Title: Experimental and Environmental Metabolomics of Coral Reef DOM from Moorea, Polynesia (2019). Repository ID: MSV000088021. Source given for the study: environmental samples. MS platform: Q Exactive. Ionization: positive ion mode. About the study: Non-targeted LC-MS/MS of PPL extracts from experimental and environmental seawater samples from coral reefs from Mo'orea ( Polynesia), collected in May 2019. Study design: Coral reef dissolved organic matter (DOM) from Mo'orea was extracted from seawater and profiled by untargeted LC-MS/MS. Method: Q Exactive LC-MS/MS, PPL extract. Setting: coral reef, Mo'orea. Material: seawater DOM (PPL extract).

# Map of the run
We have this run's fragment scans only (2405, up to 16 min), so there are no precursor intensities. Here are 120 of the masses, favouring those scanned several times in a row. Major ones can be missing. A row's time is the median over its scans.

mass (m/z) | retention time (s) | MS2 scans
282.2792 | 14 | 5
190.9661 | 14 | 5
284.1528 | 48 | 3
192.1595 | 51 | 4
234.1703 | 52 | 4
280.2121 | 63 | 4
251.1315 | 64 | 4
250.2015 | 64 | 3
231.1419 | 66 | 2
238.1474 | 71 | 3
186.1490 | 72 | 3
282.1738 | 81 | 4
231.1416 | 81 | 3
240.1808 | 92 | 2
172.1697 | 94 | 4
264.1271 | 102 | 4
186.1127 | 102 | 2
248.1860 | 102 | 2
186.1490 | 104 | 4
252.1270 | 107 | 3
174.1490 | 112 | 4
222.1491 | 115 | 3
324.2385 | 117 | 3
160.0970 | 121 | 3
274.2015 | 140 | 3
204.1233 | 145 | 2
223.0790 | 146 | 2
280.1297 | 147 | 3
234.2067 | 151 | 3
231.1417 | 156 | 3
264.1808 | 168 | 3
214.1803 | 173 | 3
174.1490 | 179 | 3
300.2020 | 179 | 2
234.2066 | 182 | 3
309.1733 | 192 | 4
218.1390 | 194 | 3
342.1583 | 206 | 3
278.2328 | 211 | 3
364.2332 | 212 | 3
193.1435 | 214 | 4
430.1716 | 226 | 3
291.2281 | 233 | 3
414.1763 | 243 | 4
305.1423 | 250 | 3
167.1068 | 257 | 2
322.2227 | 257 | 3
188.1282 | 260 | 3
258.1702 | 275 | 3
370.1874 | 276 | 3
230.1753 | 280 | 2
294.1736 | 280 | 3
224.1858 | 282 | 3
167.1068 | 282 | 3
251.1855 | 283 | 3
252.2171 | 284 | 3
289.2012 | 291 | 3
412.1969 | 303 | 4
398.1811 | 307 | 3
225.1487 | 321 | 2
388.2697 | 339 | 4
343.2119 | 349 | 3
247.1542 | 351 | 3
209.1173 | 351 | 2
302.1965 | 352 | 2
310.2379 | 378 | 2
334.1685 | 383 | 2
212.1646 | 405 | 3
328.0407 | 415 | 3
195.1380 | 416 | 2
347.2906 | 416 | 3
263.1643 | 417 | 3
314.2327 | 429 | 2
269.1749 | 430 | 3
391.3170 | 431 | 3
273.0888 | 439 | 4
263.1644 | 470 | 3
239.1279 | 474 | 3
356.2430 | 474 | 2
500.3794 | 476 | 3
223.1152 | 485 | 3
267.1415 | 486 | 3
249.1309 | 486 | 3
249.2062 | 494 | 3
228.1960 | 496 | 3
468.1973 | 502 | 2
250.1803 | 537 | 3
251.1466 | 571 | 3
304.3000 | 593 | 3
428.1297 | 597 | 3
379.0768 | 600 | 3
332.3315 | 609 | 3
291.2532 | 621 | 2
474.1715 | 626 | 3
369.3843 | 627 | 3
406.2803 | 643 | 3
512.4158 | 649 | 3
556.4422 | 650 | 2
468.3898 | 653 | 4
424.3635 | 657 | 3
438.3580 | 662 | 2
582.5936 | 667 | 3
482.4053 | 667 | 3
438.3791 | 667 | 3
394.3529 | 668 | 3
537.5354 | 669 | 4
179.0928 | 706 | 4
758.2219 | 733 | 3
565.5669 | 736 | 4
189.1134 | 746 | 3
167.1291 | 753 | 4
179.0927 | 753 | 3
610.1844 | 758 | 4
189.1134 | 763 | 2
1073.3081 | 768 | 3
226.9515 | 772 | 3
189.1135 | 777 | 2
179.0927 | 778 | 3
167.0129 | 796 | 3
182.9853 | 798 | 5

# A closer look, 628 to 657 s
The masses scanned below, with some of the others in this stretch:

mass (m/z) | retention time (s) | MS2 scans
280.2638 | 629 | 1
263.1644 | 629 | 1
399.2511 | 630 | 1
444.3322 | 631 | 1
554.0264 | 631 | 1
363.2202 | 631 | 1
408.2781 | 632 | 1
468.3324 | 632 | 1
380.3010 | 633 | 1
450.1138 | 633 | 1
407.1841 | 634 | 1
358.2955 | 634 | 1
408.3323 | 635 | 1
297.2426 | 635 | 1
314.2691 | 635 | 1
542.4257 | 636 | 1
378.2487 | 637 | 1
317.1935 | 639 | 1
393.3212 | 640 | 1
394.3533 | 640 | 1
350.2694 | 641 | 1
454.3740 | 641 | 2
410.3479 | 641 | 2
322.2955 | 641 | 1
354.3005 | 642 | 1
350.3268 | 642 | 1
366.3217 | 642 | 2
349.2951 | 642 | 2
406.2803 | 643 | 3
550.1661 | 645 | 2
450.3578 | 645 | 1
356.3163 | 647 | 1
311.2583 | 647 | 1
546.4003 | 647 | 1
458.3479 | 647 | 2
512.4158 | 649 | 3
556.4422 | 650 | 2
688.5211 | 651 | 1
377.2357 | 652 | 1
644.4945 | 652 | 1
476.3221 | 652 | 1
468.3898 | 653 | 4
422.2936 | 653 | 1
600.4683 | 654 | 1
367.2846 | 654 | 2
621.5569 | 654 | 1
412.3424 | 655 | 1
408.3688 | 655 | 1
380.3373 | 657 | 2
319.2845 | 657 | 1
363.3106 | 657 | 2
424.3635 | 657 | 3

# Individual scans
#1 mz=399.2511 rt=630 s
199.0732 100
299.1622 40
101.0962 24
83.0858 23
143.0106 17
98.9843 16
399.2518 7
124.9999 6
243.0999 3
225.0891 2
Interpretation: Tri(butoxyethyl)phosphate, C18H39O7P, [M+H]+, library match (level 2). SMILES CCCCOCCOP(=O)(OCCOCCCC)OCCOCCCC Stereochemistry is not determined. (Organic acids and derivatives / Organic phosphoric acids and derivatives).
Peaks:
83.0858: C6H11+
98.9843: H4O4P+
101.0962: C6H13O+ (piece *CCOCCCC)
124.9999: C2H6O4P+
143.0106: C2H8O5P+
199.0732: C6H16O5P+
225.0891: C8H18O5P+
243.0999: C8H20O6P+
299.1622: C12H28O6P+ (piece *OP(=O)(OCCOCCCC)OCCOCCCC)
399.2518: precursor

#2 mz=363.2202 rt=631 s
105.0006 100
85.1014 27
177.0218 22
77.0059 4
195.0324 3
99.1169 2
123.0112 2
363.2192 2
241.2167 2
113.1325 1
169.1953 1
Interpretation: Likely formula C18H34O5S ([M+H]+, ion C18H35O5S+). Likely class: Carboxylic acids and derivatives.
Peaks:
85.1014: C6H13+
105.0006: C3H5O2S+
177.0218: C6H9O4S+
363.2192: precursor
Possible structures for C18H34O5S [M+H]+ (probability):
CCCCCCCCCCCCOC(=O)CCS(=O)CCC(=O)O (in silico) 12%
none of these 88%

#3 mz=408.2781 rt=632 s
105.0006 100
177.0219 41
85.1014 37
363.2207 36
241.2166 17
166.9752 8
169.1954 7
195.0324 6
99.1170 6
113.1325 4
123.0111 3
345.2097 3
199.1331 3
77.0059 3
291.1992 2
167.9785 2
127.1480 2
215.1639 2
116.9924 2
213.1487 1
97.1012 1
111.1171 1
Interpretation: Likely formula C20H38O5S ([M+NH4]+, ion C20H42NO5S+). Likely class: Carboxylic acids and derivatives.
Peaks:
85.1014: C6H13+
99.1170: C7H15+
105.0006: C3H5O2S+
113.1325: C8H17+
169.1954: C12H25+
177.0219: C6H9O4S+
195.0324: C6H11O5S+
241.2166: C15H29O2+
363.2207: C18H35O5S+ (loss of C2H7N)

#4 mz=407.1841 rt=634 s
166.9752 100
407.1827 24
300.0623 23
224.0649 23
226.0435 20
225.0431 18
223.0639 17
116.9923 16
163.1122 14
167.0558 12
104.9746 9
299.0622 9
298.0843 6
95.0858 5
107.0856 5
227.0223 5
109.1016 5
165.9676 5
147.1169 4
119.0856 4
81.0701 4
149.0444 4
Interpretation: Elutes with scan 2, and together they fit one molecule, C18H34O5S, as [M+H]+ there and [M+2Na-H]+ here. From this scan alone: Fragments with one fitting formula: 163.1122 C11H15O+, 107.0856 C8H11+, 95.0858 C7H11+. No formula scored well. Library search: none.

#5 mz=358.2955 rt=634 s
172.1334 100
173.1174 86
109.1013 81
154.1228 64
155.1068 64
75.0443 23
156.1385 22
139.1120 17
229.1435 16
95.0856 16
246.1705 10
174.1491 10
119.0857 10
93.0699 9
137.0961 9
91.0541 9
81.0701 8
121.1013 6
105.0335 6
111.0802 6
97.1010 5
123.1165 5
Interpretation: Ion formula C20H40NO4+; adduct and structure open.
Peaks:
75.0443: C3H7O2+
81.0701: C6H9+
91.0541: C7H7+
93.0699: C7H9+
95.0856: C7H11+
97.1010: C7H13+
105.0335: C7H5O+
109.1013: C8H13+
111.0802: C7H11O+
119.0857: C9H11+
121.1013: C9H13+
123.1165: C9H15+
137.0961: C9H13O+
139.1120: C9H15O+
154.1228: C9H16NO+
155.1068: C9H15O2+
156.1385: C9H18NO+
172.1334: C9H18NO2+
173.1174: C9H17O3+
174.1491: C9H20NO2+
229.1435: C12H21O4+
246.1705: C12H24NO4+

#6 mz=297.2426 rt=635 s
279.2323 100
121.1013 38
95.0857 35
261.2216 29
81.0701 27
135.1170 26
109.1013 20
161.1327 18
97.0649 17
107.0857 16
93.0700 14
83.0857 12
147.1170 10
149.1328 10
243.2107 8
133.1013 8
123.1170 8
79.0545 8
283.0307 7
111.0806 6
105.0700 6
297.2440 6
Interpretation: Ion formula C18H33O3+; adduct and structure open.
Peaks:
79.0545: C6H7+
81.0701: C6H9+
83.0857: C6H11+
93.0700: C7H9+
95.0857: C7H11+
97.0649: C6H9O+
105.0700: C8H9+
107.0857: C8H11+
109.1013: C8H13+
111.0806: C7H11O+
121.1013: C9H13+
123.1170: C9H15+
133.1013: C10H13+
135.1170: C10H15+
147.1170: C11H15+
149.1328: C11H17+
161.1327: C12H17+
243.2107: C18H27+ (loss of 3 H2O)
261.2216: C18H29O+ (loss of 2 H2O)
279.2323: C18H31O2+ (loss of H2O)
297.2440: precursor

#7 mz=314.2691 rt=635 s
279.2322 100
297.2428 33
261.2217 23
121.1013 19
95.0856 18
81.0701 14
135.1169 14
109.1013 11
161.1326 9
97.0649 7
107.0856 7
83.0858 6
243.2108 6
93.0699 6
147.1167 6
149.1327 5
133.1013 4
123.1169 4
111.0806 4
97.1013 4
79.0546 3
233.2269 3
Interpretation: Ion formula C18H36NO3+; adduct and structure open.
Peaks:
81.0701: C6H9+
83.0858: C6H11+
93.0699: C7H9+
95.0856: C7H11+
97.0649: C6H9O+
107.0856: C8H11+
109.1013: C8H13+
121.1013: C9H13+
123.1169: C9H15+
133.1013: C10H13+
135.1169: C10H15+
147.1167: C11H15+
149.1327: C11H17+
161.1326: C12H17+
243.2108: C18H27+
261.2217: C18H29O+ (loss of 2 H2O + NH3)
279.2322: C18H31O2+ (loss of H2O + NH3)
297.2428: C18H33O3+ (loss of NH3)

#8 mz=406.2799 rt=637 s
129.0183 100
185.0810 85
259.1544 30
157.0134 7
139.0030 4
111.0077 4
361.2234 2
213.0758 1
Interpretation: Likely formula C20H36O7 ([M+NH4]+, ion C20H40NO7+). Likely class: Carboxylic acids and derivatives.
Peaks:
129.0183: C5H5O4+
157.0134: C6H5O5+
185.0810: C9H13O4+
259.1544: C13H23O5+
Possible structures for C20H36O7 [M+NH4]+ (probability):
CCCCCCOC(=O)C(O)(CC(=O)OCCCC)CC(=O)OCCCC 28%
CCCCCCOC(=O)CC(O)(CC(=O)OCCCC)C(=O)OCCCC (in silico) 15%
tributyl 2-ethoxypropane-1,2,3-tricarboxylate, CCCCOC(=O)CC(CC(=O)OCCCC)(OCC)C(=O)OCCCC 4%
none of these 53%

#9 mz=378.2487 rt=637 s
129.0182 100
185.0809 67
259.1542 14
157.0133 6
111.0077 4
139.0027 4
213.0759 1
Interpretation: Neutral formula C18H32O7 ([M+NH4]+); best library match Tributyl citrate, SMILES CCCCOC(=O)CC(O)(CC(=O)OCCCC)C(=O)OCCCC. Class: Organic acids and derivatives > Carboxylic acids and derivatives.
Peaks:
111.0077: C5H3O3+
129.0182: C5H5O4+
157.0133: C6H5O5+
185.0809: C9H13O4+
259.1542: C13H23O5+

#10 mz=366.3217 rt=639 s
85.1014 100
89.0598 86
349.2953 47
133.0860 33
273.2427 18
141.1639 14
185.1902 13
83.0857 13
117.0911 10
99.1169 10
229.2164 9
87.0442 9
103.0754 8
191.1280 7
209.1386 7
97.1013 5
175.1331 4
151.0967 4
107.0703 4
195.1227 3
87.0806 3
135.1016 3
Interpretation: Likely formula C19H40O5 ([M+NH4]+, ion C19H44NO5+). Likely class: Organooxygen compounds.
Peaks:
83.0857: C6H11+
85.1014: C6H13+
87.0442: C4H7O2+
97.1013: C7H13+
99.1169: C7H15+
103.0754: C5H11O2+
117.0911: C6H13O2+
141.1639: C10H21+
175.1331: C9H19O3+
185.1902: C12H25O+
191.1280: C9H19O4+
209.1386: C9H21O5+
273.2427: C16H33O3+
349.2953: C19H41O5+ (loss of NH3)

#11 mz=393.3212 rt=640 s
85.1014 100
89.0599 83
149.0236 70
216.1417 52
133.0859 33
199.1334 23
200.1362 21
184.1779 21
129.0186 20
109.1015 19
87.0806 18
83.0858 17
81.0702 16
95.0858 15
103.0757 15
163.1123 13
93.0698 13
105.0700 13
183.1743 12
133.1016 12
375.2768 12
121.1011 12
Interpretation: Likely formula C21H44O6 ([M+H]+, ion C21H45O6+). Likely class: Organooxygen compounds.
Peaks:
81.0702: C6H9+
83.0858: C6H11+
85.1014: C6H13+
87.0806: C5H11O+
93.0698: C7H9+
95.0858: C7H11+
103.0757: C5H11O2+
105.0700: C8H9+
109.1015: C8H13+
121.1011: C9H13+
133.1016: C10H13+
163.1123: C11H15O+
183.1743: C12H23O+
199.1334: C11H19O3+

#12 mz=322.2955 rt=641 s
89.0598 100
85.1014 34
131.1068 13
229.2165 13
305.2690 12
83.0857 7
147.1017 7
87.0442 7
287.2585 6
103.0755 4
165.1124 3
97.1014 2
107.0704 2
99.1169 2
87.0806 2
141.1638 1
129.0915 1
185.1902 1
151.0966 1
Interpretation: Likely formula C17H36O4 ([M+NH4]+, ion C17H40NO4+). Likely class: Organooxygen compounds.
Peaks:
83.0857: C6H11+
85.1014: C6H13+
87.0442: C4H7O2+
103.0755: C5H11O2+
131.1068: C7H15O2+
147.1017: C7H15O3+
229.2165: C14H29O2+
287.2585: C17H35O3+ (loss of H2O + NH3)
305.2690: C17H37O4+ (loss of NH3)
Possible structures for C17H36O4 [M+NH4]+ (probability):
CCCCCCCCCCOCCOCCOCC(C)O (in silico) 16%
none of these 84%

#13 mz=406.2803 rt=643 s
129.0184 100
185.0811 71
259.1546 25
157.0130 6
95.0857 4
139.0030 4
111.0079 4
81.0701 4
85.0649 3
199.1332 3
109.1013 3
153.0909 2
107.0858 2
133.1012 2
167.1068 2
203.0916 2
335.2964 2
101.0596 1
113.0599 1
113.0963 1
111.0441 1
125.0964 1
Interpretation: Likely formula C20H36O7 ([M+NH4]+, ion C20H40NO7+). Likely class: Carboxylic acids and derivatives.
Peaks:
95.0857: C7H11+
129.0184: C5H5O4+
157.0130: C6H5O5+
185.0811: C9H13O4+
259.1546: C13H23O5+
Possible structures for C20H36O7 [M+NH4]+ (probability):
CCCCCCOC(=O)C(O)(CC(=O)OCCCC)CC(=O)OCCCC 28%
CCCCCCOC(=O)CC(O)(CC(=O)OCCCC)C(=O)OCCCC (in silico) 15%
tributyl 2-ethoxypropane-1,2,3-tricarboxylate, CCCCOC(=O)CC(CC(=O)OCCCC)(OCC)C(=O)OCCCC 4%
none of these 53%

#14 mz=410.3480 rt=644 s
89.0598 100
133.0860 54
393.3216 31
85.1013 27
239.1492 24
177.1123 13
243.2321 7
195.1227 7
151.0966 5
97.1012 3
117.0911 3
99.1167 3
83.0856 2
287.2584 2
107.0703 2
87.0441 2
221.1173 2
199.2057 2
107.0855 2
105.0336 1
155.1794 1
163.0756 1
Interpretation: Elutes with scan 11, and the two masses fit one molecule, C21H44O6, as [M+H]+ there and [M+NH4]+ here. Tentatively 2-[2-[2-[2-(2-undecoxyethoxy)ethoxy]ethoxy]ethoxy]ethanol, CCCCCCCCCCCOCCOCCOCCOCCOCCO or a related isomer (C21H44O6, [M+NH4]+). Likely class: Organooxygen compounds.
Peaks:
85.1013: C6H13+
151.0966: C6H15O4+
195.1227: C8H19O5+
239.1492: C10H23O6+
393.3216: C21H45O6+ (loss of NH3)

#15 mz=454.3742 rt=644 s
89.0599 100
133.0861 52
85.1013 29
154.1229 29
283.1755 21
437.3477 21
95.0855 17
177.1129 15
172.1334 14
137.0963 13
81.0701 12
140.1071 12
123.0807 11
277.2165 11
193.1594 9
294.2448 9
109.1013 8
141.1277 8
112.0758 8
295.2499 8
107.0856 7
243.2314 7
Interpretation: Ion formula C23H52NO7+; adduct and structure open. Likely class: Organooxygen compounds.
Peaks:
81.0701: C6H9+
85.1013: C6H13+
89.0599: C4H9O2+
95.0855: C7H11+
107.0856: C8H11+
109.1013: C8H13+
123.0807: C8H11O+
133.0861: C6H13O3+
137.0963: C9H13O+
141.1277: C9H17O+
154.1229: C9H16NO+
172.1334: C9H18NO2+
177.1129: C8H17O4+
193.1594: C13H21O+
243.2314: C15H31O2+
283.1755: C12H27O7+
437.3477: C23H49O7+ (loss of NH3)

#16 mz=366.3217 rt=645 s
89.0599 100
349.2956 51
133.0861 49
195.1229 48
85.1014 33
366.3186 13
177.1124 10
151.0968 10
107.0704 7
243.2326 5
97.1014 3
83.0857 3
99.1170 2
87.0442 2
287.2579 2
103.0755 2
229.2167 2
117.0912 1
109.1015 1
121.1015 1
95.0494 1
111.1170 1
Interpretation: Likely formula C19H40O5 ([M+NH4]+, ion C19H44NO5+). Likely class: Organooxygen compounds.
Peaks:
85.1014: C6H13+
107.0704: C4H11O3+
151.0968: C6H15O4+
195.1229: C8H19O5+
349.2956: C19H41O5+ (loss of NH3)
366.3186: precursor
Possible structures for C19H40O5 [M+NH4]+ (probability):
2-[2-[2-(2-undecoxyethoxy)ethoxy]ethoxy]ethanol, CCCCCCCCCCCOCCOCCOCCOCCO 49%
none of these 51%

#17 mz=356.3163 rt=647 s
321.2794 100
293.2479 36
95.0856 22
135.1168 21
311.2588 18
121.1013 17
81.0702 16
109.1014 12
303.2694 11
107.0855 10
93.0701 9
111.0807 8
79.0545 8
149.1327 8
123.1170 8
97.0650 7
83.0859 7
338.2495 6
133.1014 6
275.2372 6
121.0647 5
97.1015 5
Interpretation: Likely formula C21H38O3 ([M+NH4]+, ion C21H42NO3+).
Peaks:
79.0545: C6H7+
81.0702: C6H9+
83.0859: C6H11+
93.0701: C7H9+
95.0856: C7H11+
97.0650: C6H9O+
97.1015: C7H13+
107.0855: C8H11+
109.1014: C8H13+
111.0807: C7H11O+
121.0647: C8H9O+
121.1013: C9H13+
123.1170: C9H15+
133.1014: C10H13+
135.1168: C10H15+
149.1327: C11H17+
275.2372: C19H31O+
293.2479: C19H33O2+
303.2694: C21H35O+ (loss of 2 H2O + NH3)
311.2588: C19H35O3+ (loss of C2H7N)
321.2794: C21H37O2+ (loss of H2O + NH3)

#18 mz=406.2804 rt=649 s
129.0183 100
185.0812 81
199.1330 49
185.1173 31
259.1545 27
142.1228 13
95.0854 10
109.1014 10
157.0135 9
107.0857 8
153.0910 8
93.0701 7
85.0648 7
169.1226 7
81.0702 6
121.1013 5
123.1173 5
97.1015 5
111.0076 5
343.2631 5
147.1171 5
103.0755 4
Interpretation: Likely formula C20H36O7 ([M+NH4]+, ion C20H40NO7+).
Peaks:
81.0702: C6H9+
85.0648: C5H9O+
93.0701: C7H9+
95.0854: C7H11+
97.1015: C7H13+
103.0755: C5H11O2+
107.0857: C8H11+
109.1014: C8H13+
111.0076: C5H3O3+
121.1013: C9H13+
123.1173: C9H15+
129.0183: C5H5O4+
147.1171: C11H15+
153.0910: C9H13O2+
157.0135: C6H5O5+
169.1226: C10H17O2+
185.0812: C9H13O4+
185.1173: C10H17O3+
199.1330: C11H19O3+
259.1545: C13H23O5+

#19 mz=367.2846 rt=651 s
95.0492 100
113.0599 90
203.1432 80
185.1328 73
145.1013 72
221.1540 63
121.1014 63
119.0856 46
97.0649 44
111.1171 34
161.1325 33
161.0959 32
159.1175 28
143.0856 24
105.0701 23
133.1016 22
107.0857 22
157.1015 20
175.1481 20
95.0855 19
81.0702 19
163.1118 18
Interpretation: Ion formula C22H39O4+; adduct and structure open.
Peaks:
81.0702: C6H9+
95.0492: C6H7O+
95.0855: C7H11+
97.0649: C6H9O+
105.0701: C8H9+
107.0857: C8H11+
111.1171: C8H15+
113.0599: C6H9O2+
119.0856: C9H11+
121.1014: C9H13+
133.1016: C10H13+
143.0856: C11H11+
145.1013: C11H13+
157.1015: C12H13+
159.1175: C12H15+
161.0959: C11H13O+
161.1325: C12H17+
163.1118: C11H15O+
175.1481: C13H19+
185.1328: C14H17+
221.1540: C14H21O2+

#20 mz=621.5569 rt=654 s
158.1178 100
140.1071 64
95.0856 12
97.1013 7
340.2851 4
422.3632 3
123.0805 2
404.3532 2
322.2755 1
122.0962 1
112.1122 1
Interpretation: Tentative formulas, best first: C38H73N2O4+ 0.85. If C38H73N2O4+: assigned product ions: 340.2851 C20H38NO3+, 158.1178 C8H16NO2+, 140.1071 C8H14NO+, 97.1013 C7H13+, 95.0856 C7H11+. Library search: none.

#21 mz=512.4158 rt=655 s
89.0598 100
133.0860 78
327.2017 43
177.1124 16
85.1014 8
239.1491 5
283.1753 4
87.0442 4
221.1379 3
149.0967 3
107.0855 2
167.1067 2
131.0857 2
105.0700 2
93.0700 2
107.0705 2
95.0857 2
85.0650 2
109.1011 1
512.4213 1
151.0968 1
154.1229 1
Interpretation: Likely formula C26H54O8 ([M+NH4]+, ion C26H58NO8+). Likely class: Organooxygen compounds.
Peaks:
85.1014: C6H13+
87.0442: C4H7O2+
89.0598: C4H9O2+
133.0860: C6H13O3+
177.1124: C8H17O4+
239.1491: C10H23O6+
283.1753: C12H27O7+
327.2017: C14H31O8+
512.4213: precursor

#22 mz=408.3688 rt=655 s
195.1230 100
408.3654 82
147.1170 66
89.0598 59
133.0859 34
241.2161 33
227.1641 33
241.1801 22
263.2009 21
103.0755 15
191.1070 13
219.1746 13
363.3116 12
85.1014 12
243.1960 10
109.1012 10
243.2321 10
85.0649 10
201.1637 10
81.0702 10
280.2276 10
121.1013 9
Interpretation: Neutral losses: C2H7N to 363.3116. Fragments with one fitting formula: 147.1170 C11H15+, 133.0859 C6H13O3+, 121.1013 C9H13+, 109.1012 C8H13+, 103.0755 C5H11O2+, 89.0598 C4H9O2+, 85.1014 C6H13+, 85.0649 C5H9O+, 81.0702 C6H9+. Commonly read as 133.0859 (polyethylene glycol unit), 89.0598 (polyethylene glycol unit), though other structures fit. No formula scored well. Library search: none.

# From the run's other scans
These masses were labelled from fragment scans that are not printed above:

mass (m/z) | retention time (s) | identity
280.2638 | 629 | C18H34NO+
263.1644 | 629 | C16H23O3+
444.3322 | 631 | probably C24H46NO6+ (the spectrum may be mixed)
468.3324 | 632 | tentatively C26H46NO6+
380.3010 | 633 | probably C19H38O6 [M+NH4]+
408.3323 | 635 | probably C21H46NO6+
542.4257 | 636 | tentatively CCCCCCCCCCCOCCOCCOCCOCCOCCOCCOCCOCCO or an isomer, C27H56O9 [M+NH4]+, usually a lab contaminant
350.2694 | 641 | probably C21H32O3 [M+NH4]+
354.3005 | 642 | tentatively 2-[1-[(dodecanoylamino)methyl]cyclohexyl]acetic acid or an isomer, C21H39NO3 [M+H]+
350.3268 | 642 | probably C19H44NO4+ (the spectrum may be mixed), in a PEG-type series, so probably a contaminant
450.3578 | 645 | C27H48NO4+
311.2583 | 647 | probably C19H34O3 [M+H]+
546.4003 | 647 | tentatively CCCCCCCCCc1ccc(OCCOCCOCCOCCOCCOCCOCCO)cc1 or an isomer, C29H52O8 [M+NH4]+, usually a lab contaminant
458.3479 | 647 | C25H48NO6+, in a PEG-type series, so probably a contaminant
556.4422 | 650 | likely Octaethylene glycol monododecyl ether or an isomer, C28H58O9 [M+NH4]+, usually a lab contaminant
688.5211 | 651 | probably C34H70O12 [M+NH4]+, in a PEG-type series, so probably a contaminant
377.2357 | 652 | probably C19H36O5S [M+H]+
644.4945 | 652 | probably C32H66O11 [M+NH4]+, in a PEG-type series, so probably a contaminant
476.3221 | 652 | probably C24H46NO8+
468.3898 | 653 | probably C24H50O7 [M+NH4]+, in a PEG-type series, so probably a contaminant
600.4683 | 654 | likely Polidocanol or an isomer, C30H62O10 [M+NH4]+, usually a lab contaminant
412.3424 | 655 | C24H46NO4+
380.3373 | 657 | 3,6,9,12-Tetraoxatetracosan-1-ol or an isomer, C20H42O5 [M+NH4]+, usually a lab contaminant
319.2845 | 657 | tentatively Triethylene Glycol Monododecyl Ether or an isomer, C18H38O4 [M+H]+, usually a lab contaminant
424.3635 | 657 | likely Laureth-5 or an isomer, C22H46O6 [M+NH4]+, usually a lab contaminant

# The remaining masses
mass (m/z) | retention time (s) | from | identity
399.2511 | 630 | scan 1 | putatively Tri(butoxyethyl)phosphate, C18H39O7P [M+H]+, usually a lab contaminant
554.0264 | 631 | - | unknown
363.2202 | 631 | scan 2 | probably C18H34O5S [M+H]+
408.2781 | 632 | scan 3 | probably C20H38O5S [M+NH4]+
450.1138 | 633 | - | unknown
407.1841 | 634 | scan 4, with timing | probably [M+2Na-H]+ of the molecule that gives 363.2202 (C18H34O5S)
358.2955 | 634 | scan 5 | C20H40NO4+
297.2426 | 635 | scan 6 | C18H33O3+
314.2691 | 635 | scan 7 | C18H36NO3+
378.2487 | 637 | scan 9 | putatively Tributyl citrate, C18H32O7 [M+NH4]+, usually a lab contaminant
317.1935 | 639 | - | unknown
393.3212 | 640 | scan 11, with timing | probably [M+H]+ of the molecule that gives 410.3479 (C21H44O6), usually a lab contaminant
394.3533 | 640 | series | likely an ethoxylated polymer, in a series with steps of C2H4O
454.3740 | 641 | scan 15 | C23H52NO7+, in a PEG-type series, so probably a contaminant
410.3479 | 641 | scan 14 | tentatively 2-[2-[2-[2-(2-undecoxyethoxy)ethoxy]ethoxy]ethoxy]ethanol or an isomer, C21H44O6 [M+NH4]+, usually a lab contaminant
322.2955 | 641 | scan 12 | probably C17H36O4 [M+NH4]+, in a PEG-type series, so probably a contaminant
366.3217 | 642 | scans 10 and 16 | probably C19H40O5 [M+NH4]+, in a PEG-type series, so probably a contaminant
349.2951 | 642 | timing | probably [M+H]+ of the molecule that gives 366.3217 (C19H40O5), in a PEG-type series, so probably a contaminant
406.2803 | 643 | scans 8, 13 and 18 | probably C20H36O7 [M+NH4]+
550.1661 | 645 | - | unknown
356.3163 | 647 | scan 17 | probably C21H38O3 [M+NH4]+
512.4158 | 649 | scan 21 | probably C26H54O8 [M+NH4]+, in a PEG-type series, so probably a contaminant
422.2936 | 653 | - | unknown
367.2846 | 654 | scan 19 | C22H39O4+
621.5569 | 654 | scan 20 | unknown
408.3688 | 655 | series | likely an ethoxylated polymer, in a series with steps of C2H4O
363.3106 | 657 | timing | probably [M+H]+ of the molecule that gives 380.3373 (3,6,9,12-Tetraoxatetracosan-1-ol or an isomer), usually a lab contaminant

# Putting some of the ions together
- At 631 s, 2 masses probably come from one molecule, C18H34O5S: 363.2202 [M+H]+ and 407.1841 [M+2Na-H]+.
- At 641 s, 2 masses probably come from one molecule, tentatively 2-[2-[2-[2-(2-undecoxyethoxy)ethoxy]ethoxy]ethoxy]ethanol or an isomer (C21H44O6), usually a lab contaminant: 410.3479 [M+NH4]+ and 393.3212 [M+H]+.
- At 642 s, 2 masses probably come from one molecule, C19H40O5, in a PEG-type series, so probably a contaminant: 366.3217 [M+NH4]+ and 349.2951 [M+H]+.
- At 657 s, 2 masses probably come from one molecule, 3,6,9,12-Tetraoxatetracosan-1-ol or an isomer (C20H42O5), usually a lab contaminant: 380.3373 [M+NH4]+ and 363.3106 [M+H]+.